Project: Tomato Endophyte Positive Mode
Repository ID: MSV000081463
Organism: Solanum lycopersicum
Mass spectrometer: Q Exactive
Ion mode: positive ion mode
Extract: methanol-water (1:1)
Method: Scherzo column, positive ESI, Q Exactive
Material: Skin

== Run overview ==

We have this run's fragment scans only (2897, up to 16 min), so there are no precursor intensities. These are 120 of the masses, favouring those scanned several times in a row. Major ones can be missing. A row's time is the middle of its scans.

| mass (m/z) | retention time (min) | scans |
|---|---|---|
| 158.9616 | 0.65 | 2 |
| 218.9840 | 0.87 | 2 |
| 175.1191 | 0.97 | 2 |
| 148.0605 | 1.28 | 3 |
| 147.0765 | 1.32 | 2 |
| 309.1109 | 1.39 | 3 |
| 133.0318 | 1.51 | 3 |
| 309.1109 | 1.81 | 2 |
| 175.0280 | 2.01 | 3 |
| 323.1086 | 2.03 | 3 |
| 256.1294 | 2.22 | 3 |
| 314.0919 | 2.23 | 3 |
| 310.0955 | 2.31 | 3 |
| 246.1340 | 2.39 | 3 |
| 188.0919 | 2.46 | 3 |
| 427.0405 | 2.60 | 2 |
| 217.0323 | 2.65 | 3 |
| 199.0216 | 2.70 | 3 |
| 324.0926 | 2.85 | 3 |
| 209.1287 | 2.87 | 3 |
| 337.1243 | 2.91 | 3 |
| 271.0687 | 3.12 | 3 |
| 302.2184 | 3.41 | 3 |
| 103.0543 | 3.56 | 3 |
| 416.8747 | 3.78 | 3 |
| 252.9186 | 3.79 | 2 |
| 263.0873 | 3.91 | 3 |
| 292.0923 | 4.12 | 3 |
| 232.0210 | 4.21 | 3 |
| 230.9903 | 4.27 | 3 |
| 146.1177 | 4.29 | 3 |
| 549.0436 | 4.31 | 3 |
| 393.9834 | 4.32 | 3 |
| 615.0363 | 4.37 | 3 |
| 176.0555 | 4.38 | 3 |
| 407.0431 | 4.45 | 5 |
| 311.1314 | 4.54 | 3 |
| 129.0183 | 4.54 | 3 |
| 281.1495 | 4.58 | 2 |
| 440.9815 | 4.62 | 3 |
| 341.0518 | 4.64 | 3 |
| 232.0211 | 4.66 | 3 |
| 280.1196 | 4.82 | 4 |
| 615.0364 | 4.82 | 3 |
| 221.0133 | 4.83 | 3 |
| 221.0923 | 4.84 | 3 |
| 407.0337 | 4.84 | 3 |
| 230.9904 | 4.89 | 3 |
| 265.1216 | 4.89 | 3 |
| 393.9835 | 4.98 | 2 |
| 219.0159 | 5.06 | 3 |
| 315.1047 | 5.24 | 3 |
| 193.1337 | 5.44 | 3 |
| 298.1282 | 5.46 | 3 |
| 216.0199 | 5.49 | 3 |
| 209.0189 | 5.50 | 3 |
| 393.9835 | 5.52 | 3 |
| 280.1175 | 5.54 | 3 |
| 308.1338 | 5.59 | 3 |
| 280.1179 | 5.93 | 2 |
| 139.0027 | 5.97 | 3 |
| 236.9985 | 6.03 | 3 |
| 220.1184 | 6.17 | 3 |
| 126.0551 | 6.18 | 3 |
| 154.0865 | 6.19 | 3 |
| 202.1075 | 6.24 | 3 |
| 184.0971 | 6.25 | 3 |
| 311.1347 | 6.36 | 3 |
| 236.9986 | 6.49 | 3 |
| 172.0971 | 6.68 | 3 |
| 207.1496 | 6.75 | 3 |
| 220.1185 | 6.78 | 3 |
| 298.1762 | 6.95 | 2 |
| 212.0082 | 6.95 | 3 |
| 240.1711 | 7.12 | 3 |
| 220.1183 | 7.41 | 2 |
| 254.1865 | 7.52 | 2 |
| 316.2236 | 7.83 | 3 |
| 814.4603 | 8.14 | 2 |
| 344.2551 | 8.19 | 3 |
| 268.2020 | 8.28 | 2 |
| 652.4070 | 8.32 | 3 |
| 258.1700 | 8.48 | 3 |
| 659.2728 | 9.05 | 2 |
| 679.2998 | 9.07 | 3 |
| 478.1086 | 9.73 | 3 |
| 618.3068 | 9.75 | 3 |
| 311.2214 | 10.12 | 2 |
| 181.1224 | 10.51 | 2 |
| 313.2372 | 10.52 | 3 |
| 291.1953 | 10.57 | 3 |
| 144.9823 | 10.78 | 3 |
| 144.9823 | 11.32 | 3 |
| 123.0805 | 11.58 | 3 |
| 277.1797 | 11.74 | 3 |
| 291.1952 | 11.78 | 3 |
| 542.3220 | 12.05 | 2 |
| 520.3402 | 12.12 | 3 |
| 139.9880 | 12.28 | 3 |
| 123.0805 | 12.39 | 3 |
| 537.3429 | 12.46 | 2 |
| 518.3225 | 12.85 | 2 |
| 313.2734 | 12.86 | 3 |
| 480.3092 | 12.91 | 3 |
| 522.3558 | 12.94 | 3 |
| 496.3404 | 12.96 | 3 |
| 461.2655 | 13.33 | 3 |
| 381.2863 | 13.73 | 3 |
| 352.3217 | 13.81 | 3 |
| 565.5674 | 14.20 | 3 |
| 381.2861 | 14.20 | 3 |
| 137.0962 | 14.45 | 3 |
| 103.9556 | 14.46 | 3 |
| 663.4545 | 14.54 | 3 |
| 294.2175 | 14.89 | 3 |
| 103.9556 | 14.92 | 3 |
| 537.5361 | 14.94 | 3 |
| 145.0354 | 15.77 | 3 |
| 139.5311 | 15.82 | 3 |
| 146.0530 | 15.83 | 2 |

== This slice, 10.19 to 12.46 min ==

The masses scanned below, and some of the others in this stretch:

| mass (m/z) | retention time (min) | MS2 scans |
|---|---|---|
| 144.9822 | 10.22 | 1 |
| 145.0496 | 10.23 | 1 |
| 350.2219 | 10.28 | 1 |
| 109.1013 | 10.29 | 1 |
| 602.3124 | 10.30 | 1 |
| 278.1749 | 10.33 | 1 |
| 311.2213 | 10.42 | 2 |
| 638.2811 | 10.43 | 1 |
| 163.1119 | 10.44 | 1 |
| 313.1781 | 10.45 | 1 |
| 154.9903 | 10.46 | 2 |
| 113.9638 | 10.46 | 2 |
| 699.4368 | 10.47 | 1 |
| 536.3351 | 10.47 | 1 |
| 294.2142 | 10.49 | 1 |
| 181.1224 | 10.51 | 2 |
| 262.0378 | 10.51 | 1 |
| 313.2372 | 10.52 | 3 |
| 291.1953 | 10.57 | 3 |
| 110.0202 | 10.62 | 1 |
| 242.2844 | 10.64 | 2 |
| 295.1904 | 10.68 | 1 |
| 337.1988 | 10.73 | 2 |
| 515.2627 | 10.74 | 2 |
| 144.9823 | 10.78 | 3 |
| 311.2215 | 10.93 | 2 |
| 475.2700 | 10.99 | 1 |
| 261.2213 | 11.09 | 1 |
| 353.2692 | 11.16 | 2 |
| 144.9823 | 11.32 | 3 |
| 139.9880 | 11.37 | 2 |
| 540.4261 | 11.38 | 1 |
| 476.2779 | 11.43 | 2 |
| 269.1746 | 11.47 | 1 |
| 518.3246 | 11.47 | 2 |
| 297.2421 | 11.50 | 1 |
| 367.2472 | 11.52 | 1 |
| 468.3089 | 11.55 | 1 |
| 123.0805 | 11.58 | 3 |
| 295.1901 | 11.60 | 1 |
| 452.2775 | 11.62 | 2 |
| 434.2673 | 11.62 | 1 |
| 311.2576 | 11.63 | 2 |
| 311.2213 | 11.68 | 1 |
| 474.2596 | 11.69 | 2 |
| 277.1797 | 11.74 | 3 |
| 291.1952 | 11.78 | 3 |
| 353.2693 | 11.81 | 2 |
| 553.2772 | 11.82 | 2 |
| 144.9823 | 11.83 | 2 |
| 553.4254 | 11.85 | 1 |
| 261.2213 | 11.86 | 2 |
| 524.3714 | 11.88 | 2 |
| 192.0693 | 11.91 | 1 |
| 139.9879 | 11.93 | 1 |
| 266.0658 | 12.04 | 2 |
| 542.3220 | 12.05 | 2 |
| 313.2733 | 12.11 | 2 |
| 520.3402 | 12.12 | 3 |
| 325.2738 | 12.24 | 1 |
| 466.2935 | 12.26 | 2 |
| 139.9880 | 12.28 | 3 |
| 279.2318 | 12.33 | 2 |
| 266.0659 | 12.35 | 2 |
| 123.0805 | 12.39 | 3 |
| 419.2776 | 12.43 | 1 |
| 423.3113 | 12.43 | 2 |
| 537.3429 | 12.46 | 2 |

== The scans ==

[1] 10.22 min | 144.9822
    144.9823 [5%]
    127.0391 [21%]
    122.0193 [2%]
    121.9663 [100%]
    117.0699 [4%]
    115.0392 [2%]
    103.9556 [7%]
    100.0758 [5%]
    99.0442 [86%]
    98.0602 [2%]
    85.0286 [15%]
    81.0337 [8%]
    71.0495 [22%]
Likely inorganic or metal-containing ion. This scan alone may not settle the call.

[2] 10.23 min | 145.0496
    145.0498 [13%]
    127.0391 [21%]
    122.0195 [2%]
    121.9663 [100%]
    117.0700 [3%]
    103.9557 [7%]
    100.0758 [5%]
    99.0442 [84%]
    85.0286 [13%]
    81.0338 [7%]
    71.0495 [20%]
Composition C6H9O4+; not identified further.
Peaks: 145.0498 C6H9O4+ precursor | 127.0391 C6H7O3+ (H2O lost) | 99.0442 C5H7O2+ (CH2O2 lost) | 85.0286 C4H5O2+ (C2H4O2 lost) | 81.0338 C5H5O+ (CH2O2 + H2O lost) | 71.0495 C4H7O+ (C2H2O3 lost)

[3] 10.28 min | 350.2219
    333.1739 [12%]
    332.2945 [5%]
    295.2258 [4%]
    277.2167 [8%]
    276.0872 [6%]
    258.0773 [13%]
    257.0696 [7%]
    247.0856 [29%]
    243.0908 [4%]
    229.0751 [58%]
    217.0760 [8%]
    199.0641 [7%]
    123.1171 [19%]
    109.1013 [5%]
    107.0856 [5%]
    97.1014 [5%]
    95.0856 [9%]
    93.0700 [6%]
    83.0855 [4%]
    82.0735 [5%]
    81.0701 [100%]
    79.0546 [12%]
Low-mass fragments fit 123.1171 C9H15+, 109.1013 C8H13+, 95.0856 C7H11+, 93.0700 C7H9+, 81.0701 C6H9+, 79.0546 C6H7+.

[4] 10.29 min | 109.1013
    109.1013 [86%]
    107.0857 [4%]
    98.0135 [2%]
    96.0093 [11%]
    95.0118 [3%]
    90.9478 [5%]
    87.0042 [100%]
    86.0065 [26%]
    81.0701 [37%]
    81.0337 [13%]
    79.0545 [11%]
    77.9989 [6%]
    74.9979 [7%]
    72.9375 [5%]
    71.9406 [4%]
Composition C8H13+; not identified further. Possibly formed in the source. Some main peaks are unassigned, so the spectrum may be mixed.

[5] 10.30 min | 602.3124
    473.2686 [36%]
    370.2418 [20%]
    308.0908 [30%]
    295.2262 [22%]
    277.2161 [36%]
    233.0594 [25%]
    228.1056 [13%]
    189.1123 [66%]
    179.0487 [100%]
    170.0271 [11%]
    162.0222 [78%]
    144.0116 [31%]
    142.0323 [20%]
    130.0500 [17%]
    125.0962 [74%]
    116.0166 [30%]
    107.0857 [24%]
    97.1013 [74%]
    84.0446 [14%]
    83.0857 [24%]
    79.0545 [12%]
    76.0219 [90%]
C28H48N3O9S+; most likely C28H47N3O9S as [M+H]+. No structure assigned.
Peaks: 473.2686 C23H41N2O6S+ (C5H7NO3 lost) | 370.2418 C20H36NO3S+ | 277.2161 C18H29O2+ | 228.1056 C11H18NO2S+ | 189.1123 C9H17O4+ | 170.0271 C7H8NO2S+ | 162.0222 C5H8NO3S+ | 144.0116 C5H6NO2S+ | 142.0323 C6H8NOS+ | 130.0500 C5H8NO3+ | 125.0962 C8H13O+ | 116.0166 C4H6NOS+ | 107.0857 C8H11+ | 97.1013 C7H13+ | 84.0446 C4H6NO+ | 83.0857 C6H11+ | 79.0545 C6H7+ | 76.0219 C2H6NS+

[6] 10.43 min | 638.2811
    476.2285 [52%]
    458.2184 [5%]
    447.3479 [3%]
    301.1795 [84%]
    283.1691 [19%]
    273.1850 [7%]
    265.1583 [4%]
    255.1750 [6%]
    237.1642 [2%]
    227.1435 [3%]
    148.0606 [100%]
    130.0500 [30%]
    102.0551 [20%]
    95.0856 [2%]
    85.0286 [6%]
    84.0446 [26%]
C31H44NO13+; most likely C31H43NO13 as [M+H]+. No structure assigned.
Peaks: 476.2285 C25H34NO8+ (C6H10O5 lost) | 458.2184 C25H32NO7+ (C6H12O6 lost) | 301.1795 C19H25O3+ | 283.1691 C19H23O2+ | 273.1850 C18H25O2+ | 265.1583 C19H21O+ | 255.1750 C18H23O+ | 148.0606 C5H10NO4+ | 130.0500 C5H8NO3+ | 102.0551 C4H8NO2+ | 85.0286 C4H5O2+ | 84.0446 C4H6NO+

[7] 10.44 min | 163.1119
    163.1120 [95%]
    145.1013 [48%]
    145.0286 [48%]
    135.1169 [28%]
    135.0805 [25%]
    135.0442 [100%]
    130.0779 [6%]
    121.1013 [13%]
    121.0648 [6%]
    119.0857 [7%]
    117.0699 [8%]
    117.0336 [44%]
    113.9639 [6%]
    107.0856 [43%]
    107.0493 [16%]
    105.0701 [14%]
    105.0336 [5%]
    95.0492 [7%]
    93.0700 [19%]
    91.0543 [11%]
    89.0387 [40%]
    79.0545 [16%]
Composition C11H15O+; not identified further.
Peaks: 163.1120 C11H15O+ precursor | 145.1013 C11H13+ (H2O lost) | 135.1169 C10H15+ (CO lost) | 135.0805 C9H11O+ (C2H4 lost) | 121.1013 C9H13+ (C2H2O lost) | 121.0648 C8H9O+ (C3H6 lost) | 119.0857 C9H11+ (C2H4O lost) | 117.0699 C9H9+ (C2H6O lost) | 107.0856 C8H11+ (C3H4O lost) | 107.0493 C7H7O+ (C4H8 lost) | 105.0701 C8H9+ (C3H6O lost) | 105.0336 C7H5O+ (C4H10 lost) | 95.0492 C6H7O+ (C5H8 lost) | 93.0700 C7H9+ (C4H6O lost) | 91.0543 C7H7+ (C4H8O lost) | 89.0387 C7H5+ (C4H10O lost) | 79.0545 C6H7+ (C5H8O lost)

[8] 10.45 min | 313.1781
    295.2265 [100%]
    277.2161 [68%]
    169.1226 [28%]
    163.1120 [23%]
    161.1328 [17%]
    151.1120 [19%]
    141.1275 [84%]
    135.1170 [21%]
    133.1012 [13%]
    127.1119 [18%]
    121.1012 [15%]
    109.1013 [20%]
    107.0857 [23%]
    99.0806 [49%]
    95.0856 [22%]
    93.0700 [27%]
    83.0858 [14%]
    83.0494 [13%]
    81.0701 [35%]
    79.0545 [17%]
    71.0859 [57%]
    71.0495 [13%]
Ion formula probably C18H26NaO3+. This ion alone may not settle the call.
Peaks: 169.1226 C10H17O2+ (C8H9NaO lost) | 163.1120 C11H15O+ (C7H11NaO2 lost) | 161.1328 C12H17+ (C6H9NaO3 lost) | 151.1120 C10H15O+ (C8H11NaO2 lost) | 141.1275 C9H17O+ (C9H9NaO2 lost) | 135.1170 C10H15+ (C8H11NaO3 lost) | 133.1012 C10H13+ (C8H13NaO3 lost) | 127.1119 C8H15O+ (C10H11NaO2 lost) | 121.1012 C9H13+ (C9H13NaO3 lost) | 109.1013 C8H13+ | 107.0857 C8H11+ | 99.0806 C6H11O+ | 95.0856 C7H11+ | 93.0700 C7H9+ | 83.0858 C6H11+ | 83.0494 C5H7O+ | 81.0701 C6H9+ | 79.0545 C6H7+ | 71.0859 C5H11+ | 71.0495 C4H7O+

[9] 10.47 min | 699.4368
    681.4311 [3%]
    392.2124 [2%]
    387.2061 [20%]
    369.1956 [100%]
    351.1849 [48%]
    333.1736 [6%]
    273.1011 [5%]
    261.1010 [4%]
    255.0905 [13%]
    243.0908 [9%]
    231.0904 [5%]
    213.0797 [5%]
Ranked ion formulas (unconfirmed): C39H65NaO7P+, score 0.19.

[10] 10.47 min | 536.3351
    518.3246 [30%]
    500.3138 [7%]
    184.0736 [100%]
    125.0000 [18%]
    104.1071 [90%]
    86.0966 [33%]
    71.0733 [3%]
Tentatively the lipid LPC 18:2;O (C26H50NO8P, [M+H]+).
Peaks: 518.3246 C26H49NO7P+ (H2O lost) | 500.3138 C26H47NO6P+ (2 H2O lost) | 184.0736 C5H15NO4P+ | 125.0000 C2H6O4P+ | 104.1071 C5H14NO+ | 86.0966 C5H12N+

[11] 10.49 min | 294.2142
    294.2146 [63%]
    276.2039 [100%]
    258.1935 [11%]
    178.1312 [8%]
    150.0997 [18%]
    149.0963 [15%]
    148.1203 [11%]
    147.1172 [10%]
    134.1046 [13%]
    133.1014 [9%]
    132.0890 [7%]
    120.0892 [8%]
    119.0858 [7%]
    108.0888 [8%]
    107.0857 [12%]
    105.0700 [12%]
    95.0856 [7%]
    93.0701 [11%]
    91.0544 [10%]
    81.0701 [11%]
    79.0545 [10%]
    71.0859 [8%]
Composition C18H29O3+; not identified further. The selected precursor is its M+1 isotope peak.

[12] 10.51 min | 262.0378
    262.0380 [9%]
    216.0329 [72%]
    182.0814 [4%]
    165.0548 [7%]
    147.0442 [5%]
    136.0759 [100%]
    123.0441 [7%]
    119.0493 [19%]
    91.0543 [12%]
Likely tyrosine O-sulfate, NC(Cc1ccc(OS(=O)(=O)O)cc1)C(=O)O (C9H11NO6S, [M+H]+). Class: Carboxylic acids and derivatives.
Possible structures for C9H11NO6S [M+H]+ (probability): tyrosine O-sulfate, NC(Cc1ccc(OS(=O)(=O)O)cc1)C(=O)O: 0.77 | not listed: 0.23
Peaks: 262.0380 C9H12NO6S+ precursor | 216.0329 C8H10NO4S+ (CH2O2 lost) | 165.0548 C9H9O3+ (H3NO3S lost) | 136.0759 C8H10NO+ tyrosine immonium | 123.0441 C7H7O2+ (C2H5NO4S lost) | 119.0493 C8H7O+ (CH5NO5S lost) | 91.0543 C7H7+ benzyl/tropylium

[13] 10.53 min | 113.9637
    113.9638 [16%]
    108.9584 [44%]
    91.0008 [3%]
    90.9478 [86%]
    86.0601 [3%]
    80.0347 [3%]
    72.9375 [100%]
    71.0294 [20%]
Reads as iron adduct ion (FeC2H4NO+).

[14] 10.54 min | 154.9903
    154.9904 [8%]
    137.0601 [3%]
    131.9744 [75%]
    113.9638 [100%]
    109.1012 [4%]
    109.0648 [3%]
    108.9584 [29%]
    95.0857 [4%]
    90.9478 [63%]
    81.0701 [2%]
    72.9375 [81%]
Likely inorganic or metal-containing ion.

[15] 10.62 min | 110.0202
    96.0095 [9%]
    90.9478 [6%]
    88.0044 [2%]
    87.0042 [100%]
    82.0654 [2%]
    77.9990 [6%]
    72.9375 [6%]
Likely inorganic or metal-containing ion. This scan alone may not settle the call.

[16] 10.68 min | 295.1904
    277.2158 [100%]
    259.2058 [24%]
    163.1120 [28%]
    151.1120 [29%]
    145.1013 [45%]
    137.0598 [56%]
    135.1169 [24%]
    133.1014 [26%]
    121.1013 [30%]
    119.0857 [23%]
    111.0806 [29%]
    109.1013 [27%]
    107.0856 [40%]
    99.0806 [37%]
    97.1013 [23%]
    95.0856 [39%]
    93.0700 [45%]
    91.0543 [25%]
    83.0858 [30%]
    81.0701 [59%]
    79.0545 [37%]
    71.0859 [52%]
Composition C17H27O4+; not identified further.
Peaks: 163.1120 C11H15O+ (C6H12O3 lost) | 151.1120 C10H15O+ (C7H12O3 lost) | 145.1013 C11H13+ (C6H14O4 lost) | 137.0598 C8H9O2+ (C9H18O2 lost) | 135.1169 C10H15+ (C7H12O4 lost) | 133.1014 C10H13+ (C7H14O4 lost) | 121.1013 C9H13+ (C8H14O4 lost) | 119.0857 C9H11+ (C8H16O4 lost) | 111.0806 C7H11O+ (C10H16O3 lost) | 109.1013 C8H13+ (C9H14O4 lost) | 107.0856 C8H11+ (C9H16O4 lost) | 99.0806 C6H11O+ (C11H16O3 lost) | 97.1013 C7H13+ (C10H14O4 lost) | 95.0856 C7H11+ | 93.0700 C7H9+ | 91.0543 C7H7+ | 83.0858 C6H11+ | 81.0701 C6H9+ | 79.0545 C6H7+ | 71.0859 C5H11+

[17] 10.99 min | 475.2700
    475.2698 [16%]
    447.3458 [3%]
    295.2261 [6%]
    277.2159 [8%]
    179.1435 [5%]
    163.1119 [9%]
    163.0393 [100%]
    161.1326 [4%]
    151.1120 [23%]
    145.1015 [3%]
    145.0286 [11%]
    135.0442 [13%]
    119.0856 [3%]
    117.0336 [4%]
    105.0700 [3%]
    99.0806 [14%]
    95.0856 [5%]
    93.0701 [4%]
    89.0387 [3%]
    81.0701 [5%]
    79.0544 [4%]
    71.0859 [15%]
Ion formula probably C27H39O7+.
Peaks: 475.2698 C27H39O7+ precursor | 295.2261 C18H31O3+ (C9H8O4 lost) | 277.2159 C18H29O2+ (C9H10O5 lost) | 179.1435 C12H19O+ | 163.1119 C11H15O+ | 163.0393 C9H7O3+ | 161.1326 C12H17+ | 151.1120 C10H15O+ | 145.0286 C9H5O2+ | 135.0442 C8H7O2+ | 99.0806 C6H11O+ | 95.0856 C7H11+ | 93.0701 C7H9+ | 81.0701 C6H9+ | 79.0544 C6H7+ | 71.0859 C5H11+

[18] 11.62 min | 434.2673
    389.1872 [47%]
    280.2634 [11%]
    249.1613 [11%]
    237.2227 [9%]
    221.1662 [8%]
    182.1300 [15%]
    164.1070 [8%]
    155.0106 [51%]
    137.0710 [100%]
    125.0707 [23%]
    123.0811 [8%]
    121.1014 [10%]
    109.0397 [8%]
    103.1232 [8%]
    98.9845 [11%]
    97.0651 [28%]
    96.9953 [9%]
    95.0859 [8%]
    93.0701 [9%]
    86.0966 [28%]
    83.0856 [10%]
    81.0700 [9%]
Ion formula probably C21H41NO6P+. This ion alone may not settle the call.

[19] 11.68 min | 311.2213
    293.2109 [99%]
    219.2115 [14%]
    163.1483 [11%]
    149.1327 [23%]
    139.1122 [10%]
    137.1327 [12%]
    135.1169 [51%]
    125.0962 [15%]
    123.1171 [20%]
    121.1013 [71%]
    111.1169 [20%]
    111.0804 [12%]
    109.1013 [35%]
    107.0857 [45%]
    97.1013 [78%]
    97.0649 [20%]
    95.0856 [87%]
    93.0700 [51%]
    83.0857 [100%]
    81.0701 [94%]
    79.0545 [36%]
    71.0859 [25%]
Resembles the [M+H]+ spectrum of FA 18:2;O (m/z 297.2424); the precursor differs by +O -H2. Likely C18H30O4, observed as [M+H]+. Suggests CH2 oxidized to a carbonyl. The link is tentative.
Peaks: 293.2109 C18H29O3+ (H2O lost) | 163.1483 C12H19+ (C6H12O4 lost) | 149.1327 C11H17+ (C7H14O4 lost) | 139.1122 C9H15O+ (C9H16O3 lost) | 137.1327 C10H17+ (C8H14O4 lost) | 135.1169 C10H15+ (C8H16O4 lost) | 125.0962 C8H13O+ (C10H18O3 lost) | 123.1171 C9H15+ (C9H16O4 lost) | 121.1013 C9H13+ (C9H18O4 lost) | 111.1169 C8H15+ | 111.0804 C7H11O+ | 109.1013 C8H13+ | 107.0857 C8H11+ | 97.1013 C7H13+ | 97.0649 C6H9O+ | 95.0856 C7H11+ | 93.0700 C7H9+ | 83.0857 C6H11+ | 81.0701 C6H9+ | 79.0545 C6H7+ | 71.0859 C5H11+

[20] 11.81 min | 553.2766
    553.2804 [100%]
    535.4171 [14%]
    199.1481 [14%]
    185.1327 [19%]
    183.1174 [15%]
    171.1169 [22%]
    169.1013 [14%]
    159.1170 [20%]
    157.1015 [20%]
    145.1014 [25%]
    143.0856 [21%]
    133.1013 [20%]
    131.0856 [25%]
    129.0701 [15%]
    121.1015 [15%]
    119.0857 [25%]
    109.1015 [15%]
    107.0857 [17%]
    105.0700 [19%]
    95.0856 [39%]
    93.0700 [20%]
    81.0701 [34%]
Formula only (level 4): C30H42O8, [M+Na]+.
Peaks: 553.2804 C30H42NaO8+ precursor | 199.1481 C15H19+ | 185.1327 C14H17+ | 183.1174 C14H15+ | 171.1169 C13H15+ | 169.1013 C13H13+ | 159.1170 C12H15+ | 157.1015 C12H13+ | 145.1014 C11H13+ | 143.0856 C11H11+ | 133.1013 C10H13+ | 131.0856 C10H11+ | 129.0701 C10H9+ | 121.1015 C9H13+ | 119.0857 C9H11+ | 109.1015 C8H13+ | 107.0857 C8H11+ | 105.0700 C8H9+ | 95.0856 C7H11+ | 93.0700 C7H9+ | 81.0701 C6H9+

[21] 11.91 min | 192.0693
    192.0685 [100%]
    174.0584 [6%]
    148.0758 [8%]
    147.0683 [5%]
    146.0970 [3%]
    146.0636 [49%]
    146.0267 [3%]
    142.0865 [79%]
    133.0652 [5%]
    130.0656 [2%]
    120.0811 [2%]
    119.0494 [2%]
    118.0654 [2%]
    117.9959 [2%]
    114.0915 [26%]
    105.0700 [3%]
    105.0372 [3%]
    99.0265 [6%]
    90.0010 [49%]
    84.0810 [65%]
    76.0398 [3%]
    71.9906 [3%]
C7H14NO3S+; most likely C7H13NO3S as [M+H]+. No structure assigned. Class: Carboxylic acids and derivatives.
Peaks: 192.0685 C7H14NO3S+ precursor | 174.0584 C7H12NO2S+ (H2O lost) | 146.0636 C6H12NOS+ (CH2O2 lost) | 142.0865 C7H12NO2+ (H2OS lost) | 114.0915 C6H12NO+ (CH2O2S lost) | 99.0265 C5H7S+ (C2H7NO3 lost) | 90.0010 C2H4NOS+ (C5H10O2 lost) | 84.0810 C5H10N+ (C2H4O3S lost) | 71.9906 C2H2NS+ (C5H12O3 lost)

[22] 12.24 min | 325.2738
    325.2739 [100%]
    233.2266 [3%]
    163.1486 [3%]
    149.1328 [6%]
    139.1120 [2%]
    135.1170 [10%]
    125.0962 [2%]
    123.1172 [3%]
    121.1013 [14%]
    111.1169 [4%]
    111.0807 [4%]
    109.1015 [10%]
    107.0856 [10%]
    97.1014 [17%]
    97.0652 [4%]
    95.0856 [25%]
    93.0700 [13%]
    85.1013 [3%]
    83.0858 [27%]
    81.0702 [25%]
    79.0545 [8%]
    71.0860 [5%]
Composition C20H37O3+; not identified further. Class: Glycerolipids.
Peaks: 325.2739 C20H37O3+ precursor | 233.2266 C17H29+ (C3H8O3 lost) | 163.1486 C12H19+ (C8H18O3 lost) | 149.1328 C11H17+ (C9H20O3 lost) | 139.1120 C9H15O+ (C11H22O2 lost) | 135.1170 C10H15+ (C10H22O3 lost) | 125.0962 C8H13O+ | 123.1172 C9H15+ | 121.1013 C9H13+ | 111.1169 C8H15+ | 111.0807 C7H11O+ | 109.1015 C8H13+ | 107.0856 C8H11+ | 97.1014 C7H13+ | 97.0652 C6H9O+ | 95.0856 C7H11+ | 93.0700 C7H9+ | 85.1013 C6H13+ | 83.0858 C6H11+ | 81.0702 C6H9+ | 79.0545 C6H7+ | 71.0860 C5H11+

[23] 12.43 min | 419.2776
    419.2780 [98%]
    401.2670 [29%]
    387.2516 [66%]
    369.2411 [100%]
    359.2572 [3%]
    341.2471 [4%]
C23H40NaO5+; most likely C23H40O5 as [M+Na]+. No structure assigned. Class: Fatty Acyls.
Peaks: 419.2780 C23H40NaO5+ precursor | 401.2670 C23H38NaO4+ (H2O lost) | 387.2516 C22H36NaO4+ (CH4O lost)

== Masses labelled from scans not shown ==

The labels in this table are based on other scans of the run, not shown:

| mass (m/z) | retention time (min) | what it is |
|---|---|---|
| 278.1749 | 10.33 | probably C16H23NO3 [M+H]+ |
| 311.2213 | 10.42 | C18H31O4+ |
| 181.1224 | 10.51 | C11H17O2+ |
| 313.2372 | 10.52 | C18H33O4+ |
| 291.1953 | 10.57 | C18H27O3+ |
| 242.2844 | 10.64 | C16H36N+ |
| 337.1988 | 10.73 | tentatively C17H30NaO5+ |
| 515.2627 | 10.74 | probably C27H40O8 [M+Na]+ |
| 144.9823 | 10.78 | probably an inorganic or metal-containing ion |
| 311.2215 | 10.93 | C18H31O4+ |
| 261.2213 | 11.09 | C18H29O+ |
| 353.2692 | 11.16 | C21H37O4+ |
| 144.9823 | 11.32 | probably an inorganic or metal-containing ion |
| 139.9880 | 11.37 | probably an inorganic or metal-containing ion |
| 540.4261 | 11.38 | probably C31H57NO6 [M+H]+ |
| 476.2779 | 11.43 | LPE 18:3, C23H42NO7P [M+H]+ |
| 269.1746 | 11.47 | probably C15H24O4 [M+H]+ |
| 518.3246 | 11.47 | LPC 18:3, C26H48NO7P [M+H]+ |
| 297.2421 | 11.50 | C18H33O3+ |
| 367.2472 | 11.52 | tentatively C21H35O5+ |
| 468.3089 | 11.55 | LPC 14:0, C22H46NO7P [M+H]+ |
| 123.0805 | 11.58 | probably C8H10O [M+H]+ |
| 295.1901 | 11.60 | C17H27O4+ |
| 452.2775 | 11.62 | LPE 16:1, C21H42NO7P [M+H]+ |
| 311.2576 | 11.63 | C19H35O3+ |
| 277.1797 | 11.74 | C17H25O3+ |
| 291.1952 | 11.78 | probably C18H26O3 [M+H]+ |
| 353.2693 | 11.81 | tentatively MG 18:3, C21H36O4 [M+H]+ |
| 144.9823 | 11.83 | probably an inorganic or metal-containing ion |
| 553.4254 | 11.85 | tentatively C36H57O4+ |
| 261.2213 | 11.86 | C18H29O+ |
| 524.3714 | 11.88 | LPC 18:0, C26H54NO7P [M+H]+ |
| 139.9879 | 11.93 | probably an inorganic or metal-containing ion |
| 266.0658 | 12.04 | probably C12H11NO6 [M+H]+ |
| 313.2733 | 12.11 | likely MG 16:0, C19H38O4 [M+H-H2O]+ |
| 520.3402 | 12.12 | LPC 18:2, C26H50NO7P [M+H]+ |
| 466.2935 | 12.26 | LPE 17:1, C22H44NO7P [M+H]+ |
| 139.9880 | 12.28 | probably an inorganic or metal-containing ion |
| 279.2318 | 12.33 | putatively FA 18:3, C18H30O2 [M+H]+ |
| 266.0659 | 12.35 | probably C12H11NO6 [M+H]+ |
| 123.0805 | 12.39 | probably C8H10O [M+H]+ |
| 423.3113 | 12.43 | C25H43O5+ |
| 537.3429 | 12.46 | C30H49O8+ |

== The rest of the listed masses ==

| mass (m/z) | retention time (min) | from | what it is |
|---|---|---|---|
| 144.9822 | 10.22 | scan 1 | probably an inorganic or metal-containing ion |
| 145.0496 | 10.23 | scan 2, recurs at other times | C6H9O4+ (perhaps background, or a peak's tail) |
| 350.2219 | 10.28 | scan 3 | not assigned |
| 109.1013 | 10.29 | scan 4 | probably C8H13+ (the spectrum may be mixed) |
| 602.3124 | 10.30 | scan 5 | probably C28H47N3O9S [M+H]+ |
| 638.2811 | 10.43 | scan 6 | probably C31H43NO13 [M+H]+ |
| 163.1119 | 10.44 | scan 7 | C11H15O+ |
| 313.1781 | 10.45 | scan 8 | tentatively C18H26NaO3+ |
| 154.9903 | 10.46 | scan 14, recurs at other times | probably an inorganic or metal-containing ion (perhaps background, or a peak's tail) |
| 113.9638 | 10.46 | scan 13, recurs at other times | probably an iron adduct ion (perhaps background, or a peak's tail) |
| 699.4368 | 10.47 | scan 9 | not assigned |
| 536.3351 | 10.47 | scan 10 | tentatively LPC 18:2;O, C26H50NO8P [M+H]+ |
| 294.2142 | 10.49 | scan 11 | perhaps an isotope peak of C18H29O3+ |
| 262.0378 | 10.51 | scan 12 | likely tyrosine O-sulfate, C9H11NO6S [M+H]+ |
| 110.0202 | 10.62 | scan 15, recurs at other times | probably an inorganic or metal-containing ion (perhaps background, or a peak's tail) |
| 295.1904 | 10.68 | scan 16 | C17H27O4+ |
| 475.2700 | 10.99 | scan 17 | tentatively C27H39O7+ |
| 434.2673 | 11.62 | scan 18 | tentatively C21H41NO6P+ |
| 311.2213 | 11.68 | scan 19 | probably C18H30O4 [M+H]+ |
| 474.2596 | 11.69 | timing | probably [M+Na]+ of the molecule that gives 452.2775 (LPE 16:1) |
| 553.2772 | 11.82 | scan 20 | probably C30H42O8 [M+Na]+ |
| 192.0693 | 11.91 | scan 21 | probably C7H13NO3S [M+H]+ |
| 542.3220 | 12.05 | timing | probably [M+Na]+ of the molecule that gives 520.3402 (LPC 18:2) |
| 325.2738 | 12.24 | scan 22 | C20H37O3+ |
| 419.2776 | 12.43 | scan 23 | probably C23H40O5 [M+Na]+ |

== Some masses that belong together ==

- At 11.62 min, 2 masses probably come from one molecule, LPE 16:1 (C21H42NO7P): 452.2775 [M+H]+ and 474.2596 [M+Na]+.
- At 12.12 min, 2 masses probably come from one molecule, LPC 18:2 (C26H50NO7P): 520.3402 [M+H]+ and 542.3220 [M+Na]+.